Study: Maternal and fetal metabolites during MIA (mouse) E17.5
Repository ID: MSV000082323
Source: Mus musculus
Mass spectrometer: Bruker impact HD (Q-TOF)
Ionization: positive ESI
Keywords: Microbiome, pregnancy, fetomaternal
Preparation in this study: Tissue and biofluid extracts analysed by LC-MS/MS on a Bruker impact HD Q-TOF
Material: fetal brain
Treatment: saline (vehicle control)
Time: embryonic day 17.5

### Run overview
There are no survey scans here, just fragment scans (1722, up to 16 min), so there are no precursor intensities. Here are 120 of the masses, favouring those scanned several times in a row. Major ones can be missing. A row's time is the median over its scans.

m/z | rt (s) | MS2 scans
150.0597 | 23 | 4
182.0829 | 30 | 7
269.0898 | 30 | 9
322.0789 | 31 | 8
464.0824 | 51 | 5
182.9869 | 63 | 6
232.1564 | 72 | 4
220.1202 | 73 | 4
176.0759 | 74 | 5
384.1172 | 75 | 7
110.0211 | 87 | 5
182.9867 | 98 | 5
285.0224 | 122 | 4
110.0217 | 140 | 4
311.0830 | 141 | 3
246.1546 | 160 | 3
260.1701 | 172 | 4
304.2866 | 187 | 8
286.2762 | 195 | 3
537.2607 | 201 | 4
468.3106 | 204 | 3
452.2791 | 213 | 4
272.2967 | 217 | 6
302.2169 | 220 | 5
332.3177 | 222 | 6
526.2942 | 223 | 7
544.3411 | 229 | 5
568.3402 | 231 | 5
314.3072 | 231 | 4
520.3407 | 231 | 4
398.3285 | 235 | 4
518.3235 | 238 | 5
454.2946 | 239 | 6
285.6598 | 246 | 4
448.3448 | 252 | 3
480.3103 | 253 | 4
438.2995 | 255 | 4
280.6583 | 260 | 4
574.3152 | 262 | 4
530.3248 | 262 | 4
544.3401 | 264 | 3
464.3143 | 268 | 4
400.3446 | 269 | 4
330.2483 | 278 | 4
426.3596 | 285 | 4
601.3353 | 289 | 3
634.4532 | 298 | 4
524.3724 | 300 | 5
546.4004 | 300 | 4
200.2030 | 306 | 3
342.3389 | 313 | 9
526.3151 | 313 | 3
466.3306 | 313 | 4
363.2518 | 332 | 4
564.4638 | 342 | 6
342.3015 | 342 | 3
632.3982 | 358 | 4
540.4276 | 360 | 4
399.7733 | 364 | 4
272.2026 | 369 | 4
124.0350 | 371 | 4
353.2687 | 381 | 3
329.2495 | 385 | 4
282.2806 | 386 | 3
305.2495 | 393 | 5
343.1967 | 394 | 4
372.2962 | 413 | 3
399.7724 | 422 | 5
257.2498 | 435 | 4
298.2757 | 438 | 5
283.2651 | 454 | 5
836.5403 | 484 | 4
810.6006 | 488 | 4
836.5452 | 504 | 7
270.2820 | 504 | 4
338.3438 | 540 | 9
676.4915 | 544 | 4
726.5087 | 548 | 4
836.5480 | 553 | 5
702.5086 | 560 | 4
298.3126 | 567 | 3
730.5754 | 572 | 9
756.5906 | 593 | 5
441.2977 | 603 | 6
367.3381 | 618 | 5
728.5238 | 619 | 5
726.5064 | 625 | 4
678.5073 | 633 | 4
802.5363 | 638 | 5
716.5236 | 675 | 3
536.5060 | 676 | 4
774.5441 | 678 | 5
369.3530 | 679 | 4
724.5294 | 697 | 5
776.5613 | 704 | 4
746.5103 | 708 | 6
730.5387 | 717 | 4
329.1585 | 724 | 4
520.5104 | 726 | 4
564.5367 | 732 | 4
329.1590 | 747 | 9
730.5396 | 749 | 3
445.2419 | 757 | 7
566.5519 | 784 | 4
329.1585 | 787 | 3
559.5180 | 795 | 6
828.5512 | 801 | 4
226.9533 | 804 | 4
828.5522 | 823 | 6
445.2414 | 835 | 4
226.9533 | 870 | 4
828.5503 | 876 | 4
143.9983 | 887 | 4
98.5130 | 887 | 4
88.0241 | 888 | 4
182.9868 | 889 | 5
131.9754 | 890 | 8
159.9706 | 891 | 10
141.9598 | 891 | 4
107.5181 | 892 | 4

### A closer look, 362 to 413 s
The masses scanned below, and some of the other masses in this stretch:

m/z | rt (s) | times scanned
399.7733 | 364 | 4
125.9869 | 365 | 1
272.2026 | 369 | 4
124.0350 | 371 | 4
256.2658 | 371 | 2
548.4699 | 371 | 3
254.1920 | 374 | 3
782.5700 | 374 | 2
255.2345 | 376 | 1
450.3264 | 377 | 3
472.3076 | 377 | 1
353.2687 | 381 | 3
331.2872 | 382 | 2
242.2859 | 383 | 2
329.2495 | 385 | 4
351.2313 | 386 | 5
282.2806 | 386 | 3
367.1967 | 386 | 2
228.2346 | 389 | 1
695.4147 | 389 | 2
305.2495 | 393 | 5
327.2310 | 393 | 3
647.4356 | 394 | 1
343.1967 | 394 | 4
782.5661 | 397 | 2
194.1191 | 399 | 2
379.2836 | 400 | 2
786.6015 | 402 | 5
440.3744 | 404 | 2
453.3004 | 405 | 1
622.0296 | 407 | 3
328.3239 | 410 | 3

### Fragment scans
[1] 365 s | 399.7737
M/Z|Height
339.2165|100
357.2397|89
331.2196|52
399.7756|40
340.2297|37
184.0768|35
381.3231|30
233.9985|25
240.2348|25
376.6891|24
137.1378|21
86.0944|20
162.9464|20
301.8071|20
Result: No formula scored well. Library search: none.

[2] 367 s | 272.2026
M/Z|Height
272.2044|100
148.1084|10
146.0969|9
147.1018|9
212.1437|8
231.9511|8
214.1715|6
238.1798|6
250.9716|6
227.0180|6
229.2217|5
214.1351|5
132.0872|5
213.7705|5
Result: Tentative composition C18H26NO+. A better scan would help confirm this.

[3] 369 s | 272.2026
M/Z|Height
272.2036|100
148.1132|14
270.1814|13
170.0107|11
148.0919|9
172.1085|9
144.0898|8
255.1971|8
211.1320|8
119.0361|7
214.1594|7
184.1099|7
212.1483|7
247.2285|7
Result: Tentative composition C18H26NO+. A better scan would help confirm this.

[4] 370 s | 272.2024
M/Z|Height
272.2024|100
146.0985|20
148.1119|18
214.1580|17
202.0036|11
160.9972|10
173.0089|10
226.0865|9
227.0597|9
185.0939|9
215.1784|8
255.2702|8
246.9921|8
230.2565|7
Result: Tentative composition C18H26NO+.

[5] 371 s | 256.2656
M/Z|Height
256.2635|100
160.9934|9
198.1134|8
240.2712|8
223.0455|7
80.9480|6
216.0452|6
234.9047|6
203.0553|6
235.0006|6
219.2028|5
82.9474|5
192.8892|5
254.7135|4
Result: Tentative composition C16H34NO+. A better scan would help confirm this.

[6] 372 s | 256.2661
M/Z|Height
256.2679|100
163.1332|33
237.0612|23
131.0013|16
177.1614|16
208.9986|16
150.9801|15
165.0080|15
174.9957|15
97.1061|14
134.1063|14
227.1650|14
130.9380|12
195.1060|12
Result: Tentative composition C16H34NO+. A better scan would help confirm this. Much of the strong signal is not assigned to this ion.

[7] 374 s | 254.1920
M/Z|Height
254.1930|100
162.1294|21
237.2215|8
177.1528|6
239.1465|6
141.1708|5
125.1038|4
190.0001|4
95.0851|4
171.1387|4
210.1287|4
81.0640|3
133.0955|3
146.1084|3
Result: Low-mass fragments fit 162.1294 C11H16N+. No formula scored well. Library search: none.

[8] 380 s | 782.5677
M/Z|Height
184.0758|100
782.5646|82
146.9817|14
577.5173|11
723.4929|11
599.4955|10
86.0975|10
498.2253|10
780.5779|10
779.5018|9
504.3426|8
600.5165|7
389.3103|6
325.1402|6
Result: Mass differences fit C3H9N to 723.4929. Low-mass fragments fit 86.0975 C5H12N+. No formula scored well. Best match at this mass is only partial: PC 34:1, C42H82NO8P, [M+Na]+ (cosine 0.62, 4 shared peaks).

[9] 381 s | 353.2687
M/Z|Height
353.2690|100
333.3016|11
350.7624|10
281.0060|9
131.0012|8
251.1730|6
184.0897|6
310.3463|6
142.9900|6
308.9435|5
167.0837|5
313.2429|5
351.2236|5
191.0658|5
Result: Tentative composition C19H38NaO4+. Another ion of the same compound would help confirm this.

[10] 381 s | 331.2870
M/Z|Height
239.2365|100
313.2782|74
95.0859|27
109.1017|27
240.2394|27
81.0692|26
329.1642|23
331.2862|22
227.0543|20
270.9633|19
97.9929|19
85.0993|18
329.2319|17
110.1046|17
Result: Tentative composition C19H39O4+.

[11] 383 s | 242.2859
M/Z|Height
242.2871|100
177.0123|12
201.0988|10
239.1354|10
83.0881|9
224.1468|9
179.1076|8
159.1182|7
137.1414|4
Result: Tentative composition C16H36N+. A better scan would help confirm this.

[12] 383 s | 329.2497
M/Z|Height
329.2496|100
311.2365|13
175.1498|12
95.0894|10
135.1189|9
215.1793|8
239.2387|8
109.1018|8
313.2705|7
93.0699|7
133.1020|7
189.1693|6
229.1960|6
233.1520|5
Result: Likely the lipid FA 22:6 (C22H32O2, [M+H]+).
Peaks: 93.0699 C7H9+; 109.1018 C8H13+; 133.1020 C10H13+; 135.1189 C10H15+; 175.1498 C13H19+; 215.1793 C16H23+; 229.1960 C17H25+; 311.2365 C22H31O+ (loss of H2O); 329.2496 C22H33O2+ precursor

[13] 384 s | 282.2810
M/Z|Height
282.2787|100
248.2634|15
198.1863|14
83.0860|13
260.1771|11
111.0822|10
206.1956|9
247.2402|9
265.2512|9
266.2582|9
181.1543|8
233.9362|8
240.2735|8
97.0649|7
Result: Tentative composition C18H36NO+.

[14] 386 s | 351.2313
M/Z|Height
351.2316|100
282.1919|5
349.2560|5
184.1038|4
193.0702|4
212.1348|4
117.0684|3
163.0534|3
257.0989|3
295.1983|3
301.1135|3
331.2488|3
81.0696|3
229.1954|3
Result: Elutes with scan 12, and together they fit one molecule, C22H32O2, as [M+H]+ there and [M+Na]+ here. So this ion is probably C22H32NaO2+.

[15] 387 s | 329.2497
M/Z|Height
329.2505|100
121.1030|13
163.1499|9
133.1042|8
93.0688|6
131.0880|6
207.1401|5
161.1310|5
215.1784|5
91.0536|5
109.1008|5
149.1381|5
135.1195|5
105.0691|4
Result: Composition C22H33O2+; not identified further.

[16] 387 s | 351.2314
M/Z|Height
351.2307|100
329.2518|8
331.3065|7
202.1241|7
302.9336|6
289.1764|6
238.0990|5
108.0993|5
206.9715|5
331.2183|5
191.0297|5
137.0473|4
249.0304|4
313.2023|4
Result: Comes out with scan 12, and together they fit one molecule, C22H32O2, as [M+H]+ there and [M+Na]+ here. The ion is then C22H32NaO2+.

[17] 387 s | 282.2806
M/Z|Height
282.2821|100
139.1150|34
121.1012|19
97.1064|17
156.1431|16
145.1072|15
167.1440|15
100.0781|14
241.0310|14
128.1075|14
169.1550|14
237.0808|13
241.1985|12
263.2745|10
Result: Composition C18H36NO+; not identified further. A better scan would help confirm this.

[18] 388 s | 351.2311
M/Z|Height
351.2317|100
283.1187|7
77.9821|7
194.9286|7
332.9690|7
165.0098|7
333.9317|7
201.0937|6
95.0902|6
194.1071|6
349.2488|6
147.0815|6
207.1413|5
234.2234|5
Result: Comes out with scan 12, and the two masses fit one molecule, C22H32O2, as [M+H]+ there and [M+Na]+ here. The ion is then C22H32NaO2+.

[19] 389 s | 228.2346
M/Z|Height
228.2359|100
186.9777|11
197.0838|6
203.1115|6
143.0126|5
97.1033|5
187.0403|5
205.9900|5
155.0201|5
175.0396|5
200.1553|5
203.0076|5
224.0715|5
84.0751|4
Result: Tentative composition C14H30NO+. A better scan would help confirm this.

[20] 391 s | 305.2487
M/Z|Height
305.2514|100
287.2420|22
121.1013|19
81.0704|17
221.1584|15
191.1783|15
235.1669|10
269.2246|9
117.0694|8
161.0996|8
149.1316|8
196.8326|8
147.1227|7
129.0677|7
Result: Composition C20H33O2+; not identified further.

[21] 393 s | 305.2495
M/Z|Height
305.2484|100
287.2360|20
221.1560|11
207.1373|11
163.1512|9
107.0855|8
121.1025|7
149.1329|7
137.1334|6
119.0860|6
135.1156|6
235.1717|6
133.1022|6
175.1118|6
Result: Composition C20H33O2+; not identified further.
Peaks: 107.0855 C8H11+; 119.0860 C9H11+; 121.1025 C9H13+; 133.1022 C10H13+; 137.1334 C10H17+; 149.1329 C11H17+; 163.1512 C12H19+; 175.1118 C12H15O+; 221.1560 C14H21O2+ (loss of C6H12); 235.1717 C15H23O2+ (loss of C5H10); 305.2484 C20H33O2+ precursor

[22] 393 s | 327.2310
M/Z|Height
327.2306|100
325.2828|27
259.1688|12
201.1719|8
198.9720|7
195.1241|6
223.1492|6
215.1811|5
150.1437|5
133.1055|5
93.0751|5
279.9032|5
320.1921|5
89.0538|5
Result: Composition C20H32NaO2+; not identified further. Another ion of the same compound would help confirm this.

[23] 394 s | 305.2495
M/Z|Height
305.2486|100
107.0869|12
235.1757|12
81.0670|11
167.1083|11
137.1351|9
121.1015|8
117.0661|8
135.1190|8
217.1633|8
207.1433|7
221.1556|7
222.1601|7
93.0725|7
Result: Composition C20H33O2+; not identified further.

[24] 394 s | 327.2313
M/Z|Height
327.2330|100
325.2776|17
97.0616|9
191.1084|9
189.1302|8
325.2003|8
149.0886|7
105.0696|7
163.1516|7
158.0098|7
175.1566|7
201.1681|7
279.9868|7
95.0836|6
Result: Composition C20H32NaO2+; not identified further. Another ion of the same compound would help confirm this.

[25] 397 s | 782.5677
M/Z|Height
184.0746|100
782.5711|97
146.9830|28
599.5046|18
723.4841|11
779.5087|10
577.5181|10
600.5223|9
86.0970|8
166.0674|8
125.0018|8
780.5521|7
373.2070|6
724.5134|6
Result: Tentative composition C42H82NNaO8P+. Likely class: Glycerophospholipids.
Peaks: 86.0970 C5H12N+; 146.9830 C2H5NaO4P+; 166.0674 C12H8N+; 782.5711 C42H82NNaO8P+ precursor

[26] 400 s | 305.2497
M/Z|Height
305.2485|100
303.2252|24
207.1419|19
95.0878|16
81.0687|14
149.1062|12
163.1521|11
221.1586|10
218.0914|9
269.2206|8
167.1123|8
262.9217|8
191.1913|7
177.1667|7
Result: Tentative composition C20H33O2+.

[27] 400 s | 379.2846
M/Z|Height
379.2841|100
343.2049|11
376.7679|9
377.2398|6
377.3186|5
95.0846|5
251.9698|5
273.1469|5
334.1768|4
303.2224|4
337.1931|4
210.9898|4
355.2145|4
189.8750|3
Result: Composition C21H40NaO4+; not identified further. Another ion of the same compound would help confirm this.

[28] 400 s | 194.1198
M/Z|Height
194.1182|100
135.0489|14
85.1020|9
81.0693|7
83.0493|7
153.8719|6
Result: Tentative composition C11H16NO2+. A better scan would help confirm this.
Peaks: 81.0693 C6H9+; 83.0493 C5H7O+; 85.1020 C6H13+; 194.1182 C11H16NO2+ precursor

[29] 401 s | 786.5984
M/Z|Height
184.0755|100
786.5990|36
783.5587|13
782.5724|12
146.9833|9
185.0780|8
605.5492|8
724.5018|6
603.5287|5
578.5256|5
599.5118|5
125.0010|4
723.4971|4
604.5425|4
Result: Composition C44H85NO8P+; not identified further. A better scan would help confirm this.
Peaks: 125.0010 C2H6O4P+; 786.5990 C44H85NO8P+ precursor

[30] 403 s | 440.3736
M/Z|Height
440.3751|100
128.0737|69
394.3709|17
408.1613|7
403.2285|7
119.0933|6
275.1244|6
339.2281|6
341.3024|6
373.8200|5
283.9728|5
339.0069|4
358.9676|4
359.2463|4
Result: Mass differences fit CH2O2 to 394.3709. No formula scored well. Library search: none.

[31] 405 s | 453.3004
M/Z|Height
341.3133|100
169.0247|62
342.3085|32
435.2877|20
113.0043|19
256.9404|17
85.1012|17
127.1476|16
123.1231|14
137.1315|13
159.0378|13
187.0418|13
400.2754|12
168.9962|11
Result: Tentative composition C22H46O7P+. Much of the strong signal is not assigned to this ion.

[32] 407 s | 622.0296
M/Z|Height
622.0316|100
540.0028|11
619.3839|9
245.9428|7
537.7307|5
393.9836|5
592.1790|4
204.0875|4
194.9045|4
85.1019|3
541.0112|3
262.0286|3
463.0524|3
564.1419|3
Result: Low-mass fragments fit 85.1019 C6H13+. No formula scored well. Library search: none.

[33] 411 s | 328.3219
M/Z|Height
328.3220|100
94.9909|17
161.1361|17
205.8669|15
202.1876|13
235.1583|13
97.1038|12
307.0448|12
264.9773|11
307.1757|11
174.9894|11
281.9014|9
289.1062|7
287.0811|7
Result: Tentative composition C20H42NO2+. A better scan would help confirm this. Much of the strong signal is not assigned to this ion.

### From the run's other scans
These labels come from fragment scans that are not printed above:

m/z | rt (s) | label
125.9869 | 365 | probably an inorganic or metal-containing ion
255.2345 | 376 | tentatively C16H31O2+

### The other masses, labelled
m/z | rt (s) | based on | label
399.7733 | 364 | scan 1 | not assigned
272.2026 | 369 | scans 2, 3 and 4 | tentatively C18H26NO+
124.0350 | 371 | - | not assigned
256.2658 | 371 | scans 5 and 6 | tentatively C16H34NO+
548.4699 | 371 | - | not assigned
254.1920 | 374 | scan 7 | not assigned
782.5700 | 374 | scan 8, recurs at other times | not assigned (perhaps background, or a peak's tail)
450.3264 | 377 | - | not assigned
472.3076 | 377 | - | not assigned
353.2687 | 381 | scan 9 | tentatively C19H38NaO4+
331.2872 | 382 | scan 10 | tentatively C19H39O4+
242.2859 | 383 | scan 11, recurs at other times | tentatively C16H36N+ (perhaps background, or a peak's tail)
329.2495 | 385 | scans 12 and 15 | likely FA 22:6, C22H32O2 [M+H]+
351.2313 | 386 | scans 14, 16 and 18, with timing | probably [M+Na]+ of the molecule that gives 329.2495 (likely FA 22:6)
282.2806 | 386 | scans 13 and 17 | tentatively C18H36NO+
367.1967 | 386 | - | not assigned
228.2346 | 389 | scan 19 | tentatively C14H30NO+
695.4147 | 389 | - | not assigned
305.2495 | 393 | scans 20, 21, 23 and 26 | probably C20H33O2+
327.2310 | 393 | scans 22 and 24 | probably C20H32NaO2+
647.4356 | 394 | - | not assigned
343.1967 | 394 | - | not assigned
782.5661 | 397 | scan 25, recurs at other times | tentatively C42H82NNaO8P+ (perhaps background, or a peak's tail)
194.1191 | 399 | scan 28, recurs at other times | tentatively C11H16NO2+ (perhaps background, or a peak's tail)
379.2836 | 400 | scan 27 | probably C21H40NaO4+
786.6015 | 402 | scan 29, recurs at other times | probably C44H85NO8P+ (perhaps background, or a peak's tail)
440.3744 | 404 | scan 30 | not assigned
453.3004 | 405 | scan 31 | tentatively C22H46O7P+ (the spectrum may be mixed)
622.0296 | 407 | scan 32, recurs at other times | not assigned (perhaps background, or a peak's tail)
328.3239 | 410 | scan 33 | tentatively C20H42NO2+ (the spectrum may be mixed)

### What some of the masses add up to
- At 385 s, 2 masses probably come from one molecule, likely FA 22:6 (C22H32O2): 329.2495 [M+H]+ and 351.2313 [M+Na]+.